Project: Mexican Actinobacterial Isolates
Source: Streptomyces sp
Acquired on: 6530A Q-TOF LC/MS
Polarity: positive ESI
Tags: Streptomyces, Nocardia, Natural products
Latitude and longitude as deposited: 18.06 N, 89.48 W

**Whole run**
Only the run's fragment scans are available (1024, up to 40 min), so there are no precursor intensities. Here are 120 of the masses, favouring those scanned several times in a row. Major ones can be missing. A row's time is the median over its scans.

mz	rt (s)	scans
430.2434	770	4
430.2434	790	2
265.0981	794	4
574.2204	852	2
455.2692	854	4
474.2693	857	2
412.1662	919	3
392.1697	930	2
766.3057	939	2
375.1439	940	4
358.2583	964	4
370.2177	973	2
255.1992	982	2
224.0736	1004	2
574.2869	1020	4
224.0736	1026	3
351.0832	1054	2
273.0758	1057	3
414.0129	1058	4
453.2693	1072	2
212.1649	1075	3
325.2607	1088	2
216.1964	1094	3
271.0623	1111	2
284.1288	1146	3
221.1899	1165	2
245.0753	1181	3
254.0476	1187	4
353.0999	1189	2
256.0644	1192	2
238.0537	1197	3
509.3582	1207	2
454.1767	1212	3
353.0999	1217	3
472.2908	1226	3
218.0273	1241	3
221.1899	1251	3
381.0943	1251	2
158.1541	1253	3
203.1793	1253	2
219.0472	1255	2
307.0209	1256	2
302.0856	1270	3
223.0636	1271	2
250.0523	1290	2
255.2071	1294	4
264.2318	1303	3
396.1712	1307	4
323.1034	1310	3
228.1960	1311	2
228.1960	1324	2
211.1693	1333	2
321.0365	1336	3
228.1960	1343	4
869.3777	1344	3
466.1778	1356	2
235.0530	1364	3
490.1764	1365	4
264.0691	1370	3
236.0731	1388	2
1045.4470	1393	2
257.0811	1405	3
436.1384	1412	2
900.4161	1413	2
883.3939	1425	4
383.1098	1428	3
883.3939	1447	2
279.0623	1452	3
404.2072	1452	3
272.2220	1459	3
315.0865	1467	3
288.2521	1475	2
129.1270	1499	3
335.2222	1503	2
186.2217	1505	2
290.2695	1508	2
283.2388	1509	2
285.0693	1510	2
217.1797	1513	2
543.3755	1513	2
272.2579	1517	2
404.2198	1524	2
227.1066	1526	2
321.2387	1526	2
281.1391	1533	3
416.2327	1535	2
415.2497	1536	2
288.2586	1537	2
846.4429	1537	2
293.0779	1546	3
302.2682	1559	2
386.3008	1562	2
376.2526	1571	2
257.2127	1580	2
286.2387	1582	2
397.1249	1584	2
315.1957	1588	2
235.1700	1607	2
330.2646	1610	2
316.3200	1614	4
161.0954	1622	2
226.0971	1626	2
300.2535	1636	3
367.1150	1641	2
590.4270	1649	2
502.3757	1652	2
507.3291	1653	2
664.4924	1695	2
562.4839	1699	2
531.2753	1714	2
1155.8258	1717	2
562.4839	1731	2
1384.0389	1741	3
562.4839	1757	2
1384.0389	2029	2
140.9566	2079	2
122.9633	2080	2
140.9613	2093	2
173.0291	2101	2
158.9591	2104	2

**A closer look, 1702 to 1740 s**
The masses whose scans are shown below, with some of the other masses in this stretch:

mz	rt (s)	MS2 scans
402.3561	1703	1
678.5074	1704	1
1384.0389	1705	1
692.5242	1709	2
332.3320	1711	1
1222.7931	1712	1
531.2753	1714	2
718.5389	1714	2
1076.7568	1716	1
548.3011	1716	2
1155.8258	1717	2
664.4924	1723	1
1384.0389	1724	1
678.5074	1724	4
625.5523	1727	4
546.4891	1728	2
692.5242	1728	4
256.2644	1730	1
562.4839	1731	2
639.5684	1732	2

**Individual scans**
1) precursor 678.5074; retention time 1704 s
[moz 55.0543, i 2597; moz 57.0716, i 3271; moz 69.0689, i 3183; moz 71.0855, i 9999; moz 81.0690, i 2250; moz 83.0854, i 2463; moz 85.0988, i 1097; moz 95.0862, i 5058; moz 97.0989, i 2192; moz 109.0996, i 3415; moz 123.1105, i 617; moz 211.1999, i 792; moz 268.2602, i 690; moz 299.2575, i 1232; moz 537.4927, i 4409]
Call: Lipid: PE 31:0 (C36H72NO8P, [M+H]+).
Peak assignments:
- 55.0543: C4H7+
- 57.0716: C4H9+
- 69.0689: C5H9+
- 71.0855: C5H11+
- 81.0690: C6H9+
- 83.0854: C6H11+
- 95.0862: C7H11+
- 109.0996: C8H13+
- 268.2602: C17H34NO+
- 299.2575: C18H35O3+
- 537.4927: C34H65O4+

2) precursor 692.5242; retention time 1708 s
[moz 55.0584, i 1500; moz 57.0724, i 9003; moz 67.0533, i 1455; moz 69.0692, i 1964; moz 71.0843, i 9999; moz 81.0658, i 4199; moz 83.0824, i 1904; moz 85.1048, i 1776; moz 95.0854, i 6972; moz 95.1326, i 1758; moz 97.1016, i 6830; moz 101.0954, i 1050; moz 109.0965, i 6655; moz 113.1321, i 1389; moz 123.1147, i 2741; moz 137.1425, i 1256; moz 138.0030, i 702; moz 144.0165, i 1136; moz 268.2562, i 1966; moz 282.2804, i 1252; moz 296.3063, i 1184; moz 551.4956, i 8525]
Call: Lipid: PE 32:0 (C37H74NO8P, [M+H]+).
Peak assignments:
- 67.0533: C5H7+
- 69.0692: C5H9+
- 71.0843: C5H11+
- 95.0854: C7H11+
- 97.1016: C7H13+
- 101.0954: C6H13O+
- 113.1321: C8H17+
- 123.1147: C9H15+
- 282.2804: C18H36NO+

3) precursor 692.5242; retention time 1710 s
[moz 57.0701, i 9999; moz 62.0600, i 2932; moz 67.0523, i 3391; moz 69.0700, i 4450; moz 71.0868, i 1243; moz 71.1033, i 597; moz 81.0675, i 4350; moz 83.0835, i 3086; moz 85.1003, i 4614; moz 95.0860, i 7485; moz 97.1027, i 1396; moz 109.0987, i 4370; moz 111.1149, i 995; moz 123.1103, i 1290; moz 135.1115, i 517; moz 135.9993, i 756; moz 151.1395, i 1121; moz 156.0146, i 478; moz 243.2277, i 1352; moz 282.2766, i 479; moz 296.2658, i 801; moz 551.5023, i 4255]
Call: Level 3: PE 32:0 | C37H74NO8P | [M+H]+.
Peak assignments:
- 57.0701: C4H9+
- 62.0600: C2H8NO+
- 67.0523: C5H7+
- 69.0700: C5H9+
- 71.0868: C5H11+
- 83.0835: C6H11+
- 85.1003: C6H13+
- 95.0860: C7H11+
- 97.1027: C7H13+
- 111.1149: C8H15+
- 282.2766: C18H36NO+
- 551.5023: C35H67O4+

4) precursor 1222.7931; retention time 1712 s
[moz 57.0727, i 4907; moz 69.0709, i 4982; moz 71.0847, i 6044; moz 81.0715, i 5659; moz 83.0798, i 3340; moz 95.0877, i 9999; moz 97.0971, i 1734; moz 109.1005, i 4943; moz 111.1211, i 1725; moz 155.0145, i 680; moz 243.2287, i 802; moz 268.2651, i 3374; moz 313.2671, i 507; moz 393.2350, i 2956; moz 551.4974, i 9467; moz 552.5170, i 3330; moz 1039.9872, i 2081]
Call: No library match. No formula scored well. Low-mass fragments fit 81.0715 C6H9+, 71.0847 C5H11+, 69.0709 C5H9+.

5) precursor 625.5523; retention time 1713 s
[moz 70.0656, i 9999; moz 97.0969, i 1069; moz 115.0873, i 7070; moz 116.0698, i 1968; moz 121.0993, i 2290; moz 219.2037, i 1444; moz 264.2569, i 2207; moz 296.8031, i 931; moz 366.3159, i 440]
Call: C37H73N2O5+; most likely C37H72N2O5 as [M+H]+. No structure assigned. Confidence 0.96.
Possible structures for C37H72N2O5 [M+H]+ (probability):
- Ornithine-containing lipid, CC(C)CCCCCCCCCCCC(=O)OC(CCCCCCCCCCCC(C)C)CC(=O)NC(CCCN)C(=O)O, p=0.13
- 5-amino-2-(9-decanoyloxydocosanoylamino)pentanoic acid, CCCCCCCCCCCCCC(CCCCCCCC(=O)NC(CCCN)C(=O)O)OC(=O)CCCCCCCCC, p=0.03
- CCCCCCCCCCCCCCCC(=O)OC(CCCCCCCC)CCCCCCC(=O)NC(CCCN)C(=O)O, p=0.03
- other, p=0.81
Peak assignments:
- 70.0656: C4H8N+
- 115.0873: C5H11N2O+
- 116.0698: C5H10NO2+
- 121.0993: C9H13+
- 219.2037: C11H27N2O2+

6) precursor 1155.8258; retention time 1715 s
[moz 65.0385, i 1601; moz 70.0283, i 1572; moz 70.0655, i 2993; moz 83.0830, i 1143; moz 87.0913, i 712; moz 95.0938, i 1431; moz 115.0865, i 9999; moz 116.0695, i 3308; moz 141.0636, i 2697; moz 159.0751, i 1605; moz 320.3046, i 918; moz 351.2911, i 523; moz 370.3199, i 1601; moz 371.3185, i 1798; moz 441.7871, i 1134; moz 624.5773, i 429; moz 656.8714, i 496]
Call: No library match. No formula scored well. Low-mass fragments fit 116.0695 C5H10NO2+, 115.0865 C5H11N2O+, 87.0913 C4H11N2+, 70.0655 C4H8N+, 70.0283 C3H4NO+. Possible markers: 70.0655 (proline immonium).

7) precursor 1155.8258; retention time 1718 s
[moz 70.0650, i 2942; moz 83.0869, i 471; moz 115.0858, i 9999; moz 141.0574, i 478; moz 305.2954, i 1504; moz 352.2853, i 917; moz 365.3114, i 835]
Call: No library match. No formula scored well. Low-mass fragments fit 115.0858 C5H11N2O+, 70.0650 C4H8N+. Possible markers: 70.0650 (proline immonium).

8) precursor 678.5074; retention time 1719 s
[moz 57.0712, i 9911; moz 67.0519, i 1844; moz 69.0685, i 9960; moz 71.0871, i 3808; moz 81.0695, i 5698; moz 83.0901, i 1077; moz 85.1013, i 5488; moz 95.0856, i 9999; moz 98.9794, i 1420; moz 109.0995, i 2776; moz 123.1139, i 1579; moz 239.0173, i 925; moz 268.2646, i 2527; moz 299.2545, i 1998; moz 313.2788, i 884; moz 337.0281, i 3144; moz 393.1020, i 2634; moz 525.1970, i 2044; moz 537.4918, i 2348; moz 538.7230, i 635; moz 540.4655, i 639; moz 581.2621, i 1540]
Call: C36H73NO8P+; most likely C36H72NO8P as [M+H]+. No structure assigned. Confidence 0.97. Likely class: Glycerophospholipids.
Peak assignments:
- 57.0712: C4H9+
- 69.0685: C5H9+
- 71.0871: C5H11+
- 81.0695: C6H9+
- 85.1013: C6H13+
- 95.0856: C7H11+
- 109.0995: C8H13+
- 268.2646: C17H34NO+
- 299.2545: C18H35O3+
- 537.4918: C34H65O4+

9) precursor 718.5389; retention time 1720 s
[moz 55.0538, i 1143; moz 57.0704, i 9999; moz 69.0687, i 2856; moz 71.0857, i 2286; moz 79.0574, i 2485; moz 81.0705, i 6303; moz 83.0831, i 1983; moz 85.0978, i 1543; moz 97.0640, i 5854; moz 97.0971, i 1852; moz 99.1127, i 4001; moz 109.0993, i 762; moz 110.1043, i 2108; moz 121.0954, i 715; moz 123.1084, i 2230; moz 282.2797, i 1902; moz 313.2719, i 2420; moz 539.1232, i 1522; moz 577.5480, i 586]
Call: Ion formula C39H77NO8P+; adduct and structure open. Confidence 0.98. Likely class: Glycerophospholipids.
Peak assignments:
- 55.0538: C4H7+
- 57.0704: C4H9+
- 69.0687: C5H9+
- 71.0857: C5H11+
- 81.0705: C6H9+
- 97.0640: C6H9O+
- 109.0993: C8H13+
- 282.2797: C18H36NO+
- 313.2719: C19H37O3+

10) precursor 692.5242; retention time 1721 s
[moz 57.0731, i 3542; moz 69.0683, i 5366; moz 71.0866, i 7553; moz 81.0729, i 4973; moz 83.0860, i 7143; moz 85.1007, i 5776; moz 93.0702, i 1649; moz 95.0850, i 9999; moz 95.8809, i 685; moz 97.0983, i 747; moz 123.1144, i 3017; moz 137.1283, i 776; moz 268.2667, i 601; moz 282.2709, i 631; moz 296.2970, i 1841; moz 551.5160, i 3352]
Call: Ion formula C37H75NO8P+; adduct and structure open. Confidence 1.00. Likely class: Glycerophospholipids.
Peak assignments:
- 69.0683: C5H9+
- 71.0866: C5H11+
- 83.0860: C6H11+
- 85.1007: C6H13+
- 93.0702: C7H9+
- 95.0850: C7H11+
- 296.2970: C19H38NO+

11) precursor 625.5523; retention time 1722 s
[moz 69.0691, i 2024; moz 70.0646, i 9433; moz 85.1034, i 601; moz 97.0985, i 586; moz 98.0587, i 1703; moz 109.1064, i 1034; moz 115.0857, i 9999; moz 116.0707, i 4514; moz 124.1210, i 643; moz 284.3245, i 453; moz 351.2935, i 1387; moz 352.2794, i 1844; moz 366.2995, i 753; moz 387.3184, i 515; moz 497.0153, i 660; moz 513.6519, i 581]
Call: C37H73N2O5+; most likely C37H72N2O5 as [M+H]+. No structure assigned. Confidence 0.95. Likely class: Carboxylic acids and derivatives.
Possible structures for C37H72N2O5 [M+H]+ (probability):
- Ornithine-containing lipid, CC(C)CCCCCCCCCCCC(=O)OC(CCCCCCCCCCCC(C)C)CC(=O)NC(CCCN)C(=O)O, p=0.13
- 5-amino-2-(9-decanoyloxydocosanoylamino)pentanoic acid, CCCCCCCCCCCCCC(CCCCCCCC(=O)NC(CCCN)C(=O)O)OC(=O)CCCCCCCCC, p=0.03
- CCCCCCCCCCCCCCCC(=O)OC(CCCCCCCC)CCCCCCC(=O)NC(CCCN)C(=O)O, p=0.03
- other, p=0.81
Peak assignments:
- 69.0691: C5H9+
- 70.0646: C4H8N+
- 98.0587: C5H8NO+
- 115.0857: C5H11N2O+
- 116.0707: C5H10NO2+
- 366.2995: C22H40NO3+
- 387.3184: C21H43N2O4+

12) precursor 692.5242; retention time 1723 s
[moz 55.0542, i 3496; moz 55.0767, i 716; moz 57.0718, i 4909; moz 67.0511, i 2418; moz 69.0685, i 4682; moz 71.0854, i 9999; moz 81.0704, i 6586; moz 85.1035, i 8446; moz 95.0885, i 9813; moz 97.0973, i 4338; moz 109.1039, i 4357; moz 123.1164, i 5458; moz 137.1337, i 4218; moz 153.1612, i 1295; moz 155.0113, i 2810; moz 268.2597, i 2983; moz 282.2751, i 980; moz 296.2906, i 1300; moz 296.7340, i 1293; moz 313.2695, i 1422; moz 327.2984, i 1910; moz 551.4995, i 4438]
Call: [M+H]+ of PE 32:0, C37H74NO8P (rule-based lipid annotation).
Peak assignments:
- 55.0542: C4H7+
- 69.0685: C5H9+
- 71.0854: C5H11+
- 81.0704: C6H9+
- 123.1164: C9H15+
- 137.1337: C10H17+
- 313.2695: C19H37O3+
- 551.4995: C35H67O4+

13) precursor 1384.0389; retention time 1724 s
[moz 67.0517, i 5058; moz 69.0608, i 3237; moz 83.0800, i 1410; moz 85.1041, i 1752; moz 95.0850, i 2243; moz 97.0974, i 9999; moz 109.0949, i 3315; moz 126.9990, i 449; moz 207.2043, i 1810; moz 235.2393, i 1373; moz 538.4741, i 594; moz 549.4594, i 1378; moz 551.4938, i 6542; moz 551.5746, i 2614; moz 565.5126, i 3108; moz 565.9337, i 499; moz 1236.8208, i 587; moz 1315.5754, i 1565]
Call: Ion formula C74H149N2O16P2+; adduct and structure open. Another ion of the same compound would help confirm this. Some main peaks are unassigned, so the spectrum may be mixed.

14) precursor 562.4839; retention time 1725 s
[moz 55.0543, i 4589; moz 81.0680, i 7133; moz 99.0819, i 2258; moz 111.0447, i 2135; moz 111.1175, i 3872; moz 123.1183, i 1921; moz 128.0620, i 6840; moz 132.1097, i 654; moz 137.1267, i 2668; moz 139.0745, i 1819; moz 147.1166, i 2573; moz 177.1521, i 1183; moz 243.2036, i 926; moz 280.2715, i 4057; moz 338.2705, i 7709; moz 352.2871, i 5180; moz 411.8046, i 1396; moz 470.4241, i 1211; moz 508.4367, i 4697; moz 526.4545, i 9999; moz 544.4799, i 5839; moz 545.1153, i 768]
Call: Tentative composition C35H64NO4+. A better scan would help confirm this. Confidence 0.73.
Peak assignments:
- 55.0543: C4H7+
- 81.0680: C6H9+
- 99.0819: C6H11O+
- 111.0447: C6H7O2+
- 111.1175: C8H15+
- 123.1183: C9H15+
- 139.0745: C8H11O2+
- 147.1166: C11H15+
- 338.2705: C20H36NO3+
- 352.2871: C21H38NO3+
- 470.4241: C28H56NO4+ (C7H8 lost)
- 508.4367: C31H58NO4+ (C4H6 lost)

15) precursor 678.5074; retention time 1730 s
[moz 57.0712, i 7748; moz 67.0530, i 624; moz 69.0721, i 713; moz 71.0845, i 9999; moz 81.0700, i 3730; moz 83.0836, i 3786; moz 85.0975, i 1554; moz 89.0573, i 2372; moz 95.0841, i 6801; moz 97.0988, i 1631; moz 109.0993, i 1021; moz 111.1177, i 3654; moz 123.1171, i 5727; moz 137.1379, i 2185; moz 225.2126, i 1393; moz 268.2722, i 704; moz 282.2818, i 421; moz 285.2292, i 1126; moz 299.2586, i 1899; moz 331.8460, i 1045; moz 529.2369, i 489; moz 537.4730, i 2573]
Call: C36H73NO8P+; most likely C36H72NO8P as [M+H]+. No structure assigned. Confidence 0.79. Likely class: Glycerophospholipids. A better scan would help confirm this.
Peak assignments:
- 57.0712: C4H9+
- 67.0530: C5H7+
- 71.0845: C5H11+
- 81.0700: C6H9+
- 83.0836: C6H11+
- 95.0841: C7H11+
- 109.0993: C8H13+
- 111.1177: C8H15+
- 123.1171: C9H15+
- 282.2818: C18H36NO+
- 299.2586: C18H35O3+

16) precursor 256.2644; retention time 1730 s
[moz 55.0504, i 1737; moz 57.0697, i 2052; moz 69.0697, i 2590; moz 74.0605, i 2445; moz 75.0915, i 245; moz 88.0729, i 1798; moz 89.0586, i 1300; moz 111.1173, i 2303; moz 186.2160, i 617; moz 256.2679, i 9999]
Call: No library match. Formula candidates: C16H34NO+, score 0.38. Low-mass fragments fit 111.1173 C8H15+, 74.0605 C3H8NO+, 69.0697 C5H9+, 57.0697 C4H9+.

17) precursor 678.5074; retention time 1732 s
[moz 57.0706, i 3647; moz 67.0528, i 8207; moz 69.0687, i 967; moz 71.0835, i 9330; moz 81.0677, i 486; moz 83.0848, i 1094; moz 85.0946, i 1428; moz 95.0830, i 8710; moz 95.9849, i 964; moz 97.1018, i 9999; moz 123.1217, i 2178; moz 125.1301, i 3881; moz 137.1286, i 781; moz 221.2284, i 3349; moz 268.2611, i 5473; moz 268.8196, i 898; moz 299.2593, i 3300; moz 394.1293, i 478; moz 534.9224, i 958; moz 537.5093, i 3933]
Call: C36H73NO8P+; most likely C36H72NO8P as [M+H]+. No structure assigned. Confidence 0.85. Likely class: Glycerophospholipids.
Peak assignments:
- 57.0706: C4H9+
- 67.0528: C5H7+
- 69.0687: C5H9+
- 71.0835: C5H11+
- 83.0848: C6H11+
- 97.1018: C7H13+
- 221.2284: C16H29+
- 268.2611: C17H34NO+
- 299.2593: C18H35O3+

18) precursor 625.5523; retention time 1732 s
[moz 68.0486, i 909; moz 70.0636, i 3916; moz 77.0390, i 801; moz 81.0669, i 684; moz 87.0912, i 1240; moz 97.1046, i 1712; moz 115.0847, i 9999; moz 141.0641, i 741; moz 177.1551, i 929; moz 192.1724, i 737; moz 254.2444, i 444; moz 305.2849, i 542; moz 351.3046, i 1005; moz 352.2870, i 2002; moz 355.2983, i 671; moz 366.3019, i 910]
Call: C37H73N2O5+; most likely C37H72N2O5 as [M+H]+. No structure assigned. Confidence 0.85.
Possible structures for C37H72N2O5 [M+H]+ (probability):
- CCCCCCCCCCCCCCCC(=O)OC(CCCCCCCC)CCCCCCC(=O)NC(CCCN)C(=O)O, p=0.14
- CCCCCCCCCCCCCCCCC(=O)OC(CCCCCCC)CCCCCCC(=O)NC(CCCN)C(=O)O, p=0.11
- 5-amino-2-(9-decanoyloxydocosanoylamino)pentanoic acid, CCCCCCCCCCCCCC(CCCCCCCC(=O)NC(CCCN)C(=O)O)OC(=O)CCCCCCCCC, p=0.09
- 5-amino-2-(9-undecanoyloxyhenicosanoylamino)pentanoic acid, CCCCCCCCCCCCC(CCCCCCCC(=O)NC(CCCN)C(=O)O)OC(=O)CCCCCCCCCC, p=0.08
- 5-amino-2-(9-dodecanoyloxyicosanoylamino)pentanoic acid, CCCCCCCCCCCC(=O)OC(CCCCCCCCCCC)CCCCCCCC(=O)NC(CCCN)C(=O)O, p=0.06
- other, p=0.52
Peak assignments:
- 68.0486: C4H6N+
- 70.0636: C4H8N+
- 77.0390: C6H5+
- 87.0912: C4H11N2+
- 115.0847: C5H11N2O+
- 141.0641: C6H9N2O2+
- 192.1724: C13H22N+
- 305.2849: C21H37O+
- 352.2870: C21H38NO3+
- 355.2983: C20H39N2O3+
- 366.3019: C22H40NO3+

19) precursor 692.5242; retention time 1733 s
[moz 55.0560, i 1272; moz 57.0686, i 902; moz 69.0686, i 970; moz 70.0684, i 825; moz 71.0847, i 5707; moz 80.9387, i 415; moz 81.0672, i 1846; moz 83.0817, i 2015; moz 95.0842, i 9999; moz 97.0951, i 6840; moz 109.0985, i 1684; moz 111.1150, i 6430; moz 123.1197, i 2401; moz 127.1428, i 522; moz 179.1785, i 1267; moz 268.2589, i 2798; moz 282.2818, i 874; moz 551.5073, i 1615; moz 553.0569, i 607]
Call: Ion formula C37H75NO8P+; adduct and structure open. Confidence 0.98.
Peak assignments:
- 55.0560: C4H7+
- 57.0686: C4H9+
- 69.0686: C5H9+
- 71.0847: C5H11+
- 95.0842: C7H11+
- 111.1150: C8H15+
- 179.1785: C13H23+
- 282.2818: C18H36NO+
- 551.5073: C35H67O4+

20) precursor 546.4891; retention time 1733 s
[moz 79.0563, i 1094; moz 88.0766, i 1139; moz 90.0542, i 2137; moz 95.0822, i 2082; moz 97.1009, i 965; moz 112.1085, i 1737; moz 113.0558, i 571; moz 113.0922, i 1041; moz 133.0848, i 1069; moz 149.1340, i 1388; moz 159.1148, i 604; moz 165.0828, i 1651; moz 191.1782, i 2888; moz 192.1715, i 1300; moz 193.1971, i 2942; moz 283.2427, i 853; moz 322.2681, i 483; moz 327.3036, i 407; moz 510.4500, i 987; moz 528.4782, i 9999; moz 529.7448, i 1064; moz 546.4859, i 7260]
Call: Tentative composition C35H64NO3+. Confidence 0.82.
Peak assignments:
- 88.0766: C4H10NO+
- 90.0542: C3H8NO2+
- 97.1009: C7H13+
- 149.1340: C11H17+
- 159.1148: C12H15+
- 191.1782: C14H23+
- 283.2427: C21H31+
- 327.3036: C24H39+
- 528.4782: C35H62NO2+ (H2O lost)
- 546.4859: C35H64NO3+ (precursor)

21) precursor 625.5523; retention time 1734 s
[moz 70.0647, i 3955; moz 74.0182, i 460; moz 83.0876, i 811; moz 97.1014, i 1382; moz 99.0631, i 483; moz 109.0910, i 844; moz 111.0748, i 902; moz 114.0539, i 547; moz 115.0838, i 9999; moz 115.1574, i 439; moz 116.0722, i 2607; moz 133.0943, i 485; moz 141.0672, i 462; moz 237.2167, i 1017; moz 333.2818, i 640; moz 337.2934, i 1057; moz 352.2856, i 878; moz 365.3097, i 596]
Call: Ion formula C37H73N2O5+; adduct and structure open. A better scan would help confirm this.

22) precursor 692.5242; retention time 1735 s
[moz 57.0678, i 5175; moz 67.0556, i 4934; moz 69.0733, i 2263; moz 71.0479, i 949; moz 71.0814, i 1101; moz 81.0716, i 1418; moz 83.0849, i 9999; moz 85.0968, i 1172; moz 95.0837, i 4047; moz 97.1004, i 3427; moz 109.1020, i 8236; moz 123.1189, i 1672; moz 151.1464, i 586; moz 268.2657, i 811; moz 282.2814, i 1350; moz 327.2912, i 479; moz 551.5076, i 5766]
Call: [M+H]+ of PE 32:0, C37H74NO8P (rule-based lipid annotation).
Peak assignments:
- 67.0556: C5H7+
- 71.0479: C4H7O+
- 81.0716: C6H9+
- 83.0849: C6H11+
- 95.0837: C7H11+
- 97.1004: C7H13+
- 109.1020: C8H13+
- 151.1464: C11H19+
- 268.2657: C17H34NO+
- 282.2814: C18H36NO+
- 551.5076: C35H67O4+

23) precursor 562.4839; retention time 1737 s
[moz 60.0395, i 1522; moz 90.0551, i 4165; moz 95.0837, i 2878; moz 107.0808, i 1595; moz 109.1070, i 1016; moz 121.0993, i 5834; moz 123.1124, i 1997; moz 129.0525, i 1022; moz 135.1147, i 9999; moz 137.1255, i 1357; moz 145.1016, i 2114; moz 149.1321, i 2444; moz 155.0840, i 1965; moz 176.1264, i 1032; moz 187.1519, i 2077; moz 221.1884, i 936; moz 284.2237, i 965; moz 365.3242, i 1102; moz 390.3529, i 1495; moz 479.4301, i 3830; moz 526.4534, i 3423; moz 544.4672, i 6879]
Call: Tentative composition C35H64NO4+. Confidence 0.60.
Peak assignments:
- 90.0551: C3H8NO2+
- 95.0837: C7H11+
- 121.0993: C9H13+
- 145.1016: C11H13+
- 149.1321: C11H17+
- 155.0840: C12H11+
- 176.1264: C8H18NO3+
- 221.1884: C15H25O+
- 284.2237: C16H30NO3+
- 390.3529: C22H48NO4+
- 544.4672: C35H62NO3+ (H2O lost)

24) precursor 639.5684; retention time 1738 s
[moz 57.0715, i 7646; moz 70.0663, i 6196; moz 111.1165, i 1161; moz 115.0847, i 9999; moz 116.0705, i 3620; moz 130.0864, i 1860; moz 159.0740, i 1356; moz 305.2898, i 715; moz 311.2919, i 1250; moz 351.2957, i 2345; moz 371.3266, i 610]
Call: Tentatively 5-amino-2-(7-henicosanoyloxydodecanoylamino)pentanoic acid, CCCCCCCCCCCCCCCCCCCCC(=O)OC(CCCCC)CCCCCC(=O)NC(CCCN)C(=O)O or a related isomer (C38H74N2O5, [M+H]+). Confidence 0.51. Likely class: Carboxylic acids and derivatives.
Peak assignments:
- 57.0715: C4H9+
- 70.0663: C4H8N+
- 111.1165: C8H15+
- 115.0847: C5H11N2O+
- 116.0705: C5H10NO2+
- 130.0864: C6H12NO2+
- 311.2919: C20H39O2+
- 371.3266: C21H43N2O3+

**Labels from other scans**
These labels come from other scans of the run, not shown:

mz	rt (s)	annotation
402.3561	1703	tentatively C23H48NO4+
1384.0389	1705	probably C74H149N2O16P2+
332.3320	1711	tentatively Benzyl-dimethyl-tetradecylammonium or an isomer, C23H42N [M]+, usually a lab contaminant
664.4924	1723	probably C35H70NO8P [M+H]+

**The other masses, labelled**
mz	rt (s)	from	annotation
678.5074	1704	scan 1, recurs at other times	PE 31:0, C36H72NO8P [M+H]+ (perhaps background, or a peak's tail)
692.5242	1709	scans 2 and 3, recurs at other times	PE 32:0, C37H74NO8P [M+H]+ (perhaps background, or a peak's tail)
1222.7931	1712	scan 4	unassigned
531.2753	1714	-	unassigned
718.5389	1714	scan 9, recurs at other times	C39H77NO8P+ (perhaps background, or a peak's tail)
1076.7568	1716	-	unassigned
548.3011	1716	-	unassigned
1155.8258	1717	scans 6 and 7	unassigned
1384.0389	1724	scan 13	probably C74H149N2O16P2+ (the spectrum may be mixed)
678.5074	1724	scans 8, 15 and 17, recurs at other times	probably C36H72NO8P [M+H]+ (perhaps background, or a peak's tail)
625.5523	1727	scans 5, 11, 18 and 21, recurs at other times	probably C37H72N2O5 [M+H]+ (perhaps background, or a peak's tail)
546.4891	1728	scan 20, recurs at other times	tentatively C35H64NO3+ (perhaps background, or a peak's tail)
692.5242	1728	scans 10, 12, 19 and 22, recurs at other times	PE 32:0, C37H74NO8P [M+H]+ (perhaps background, or a peak's tail)
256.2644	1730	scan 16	unassigned
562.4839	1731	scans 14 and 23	tentatively C35H64NO4+
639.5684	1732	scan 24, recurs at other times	tentatively 5-amino-2-(7-henicosanoyloxydodecanoylamino)pentanoic acid or an isomer, C38H74N2O5 [M+H]+ (perhaps background, or a peak's tail)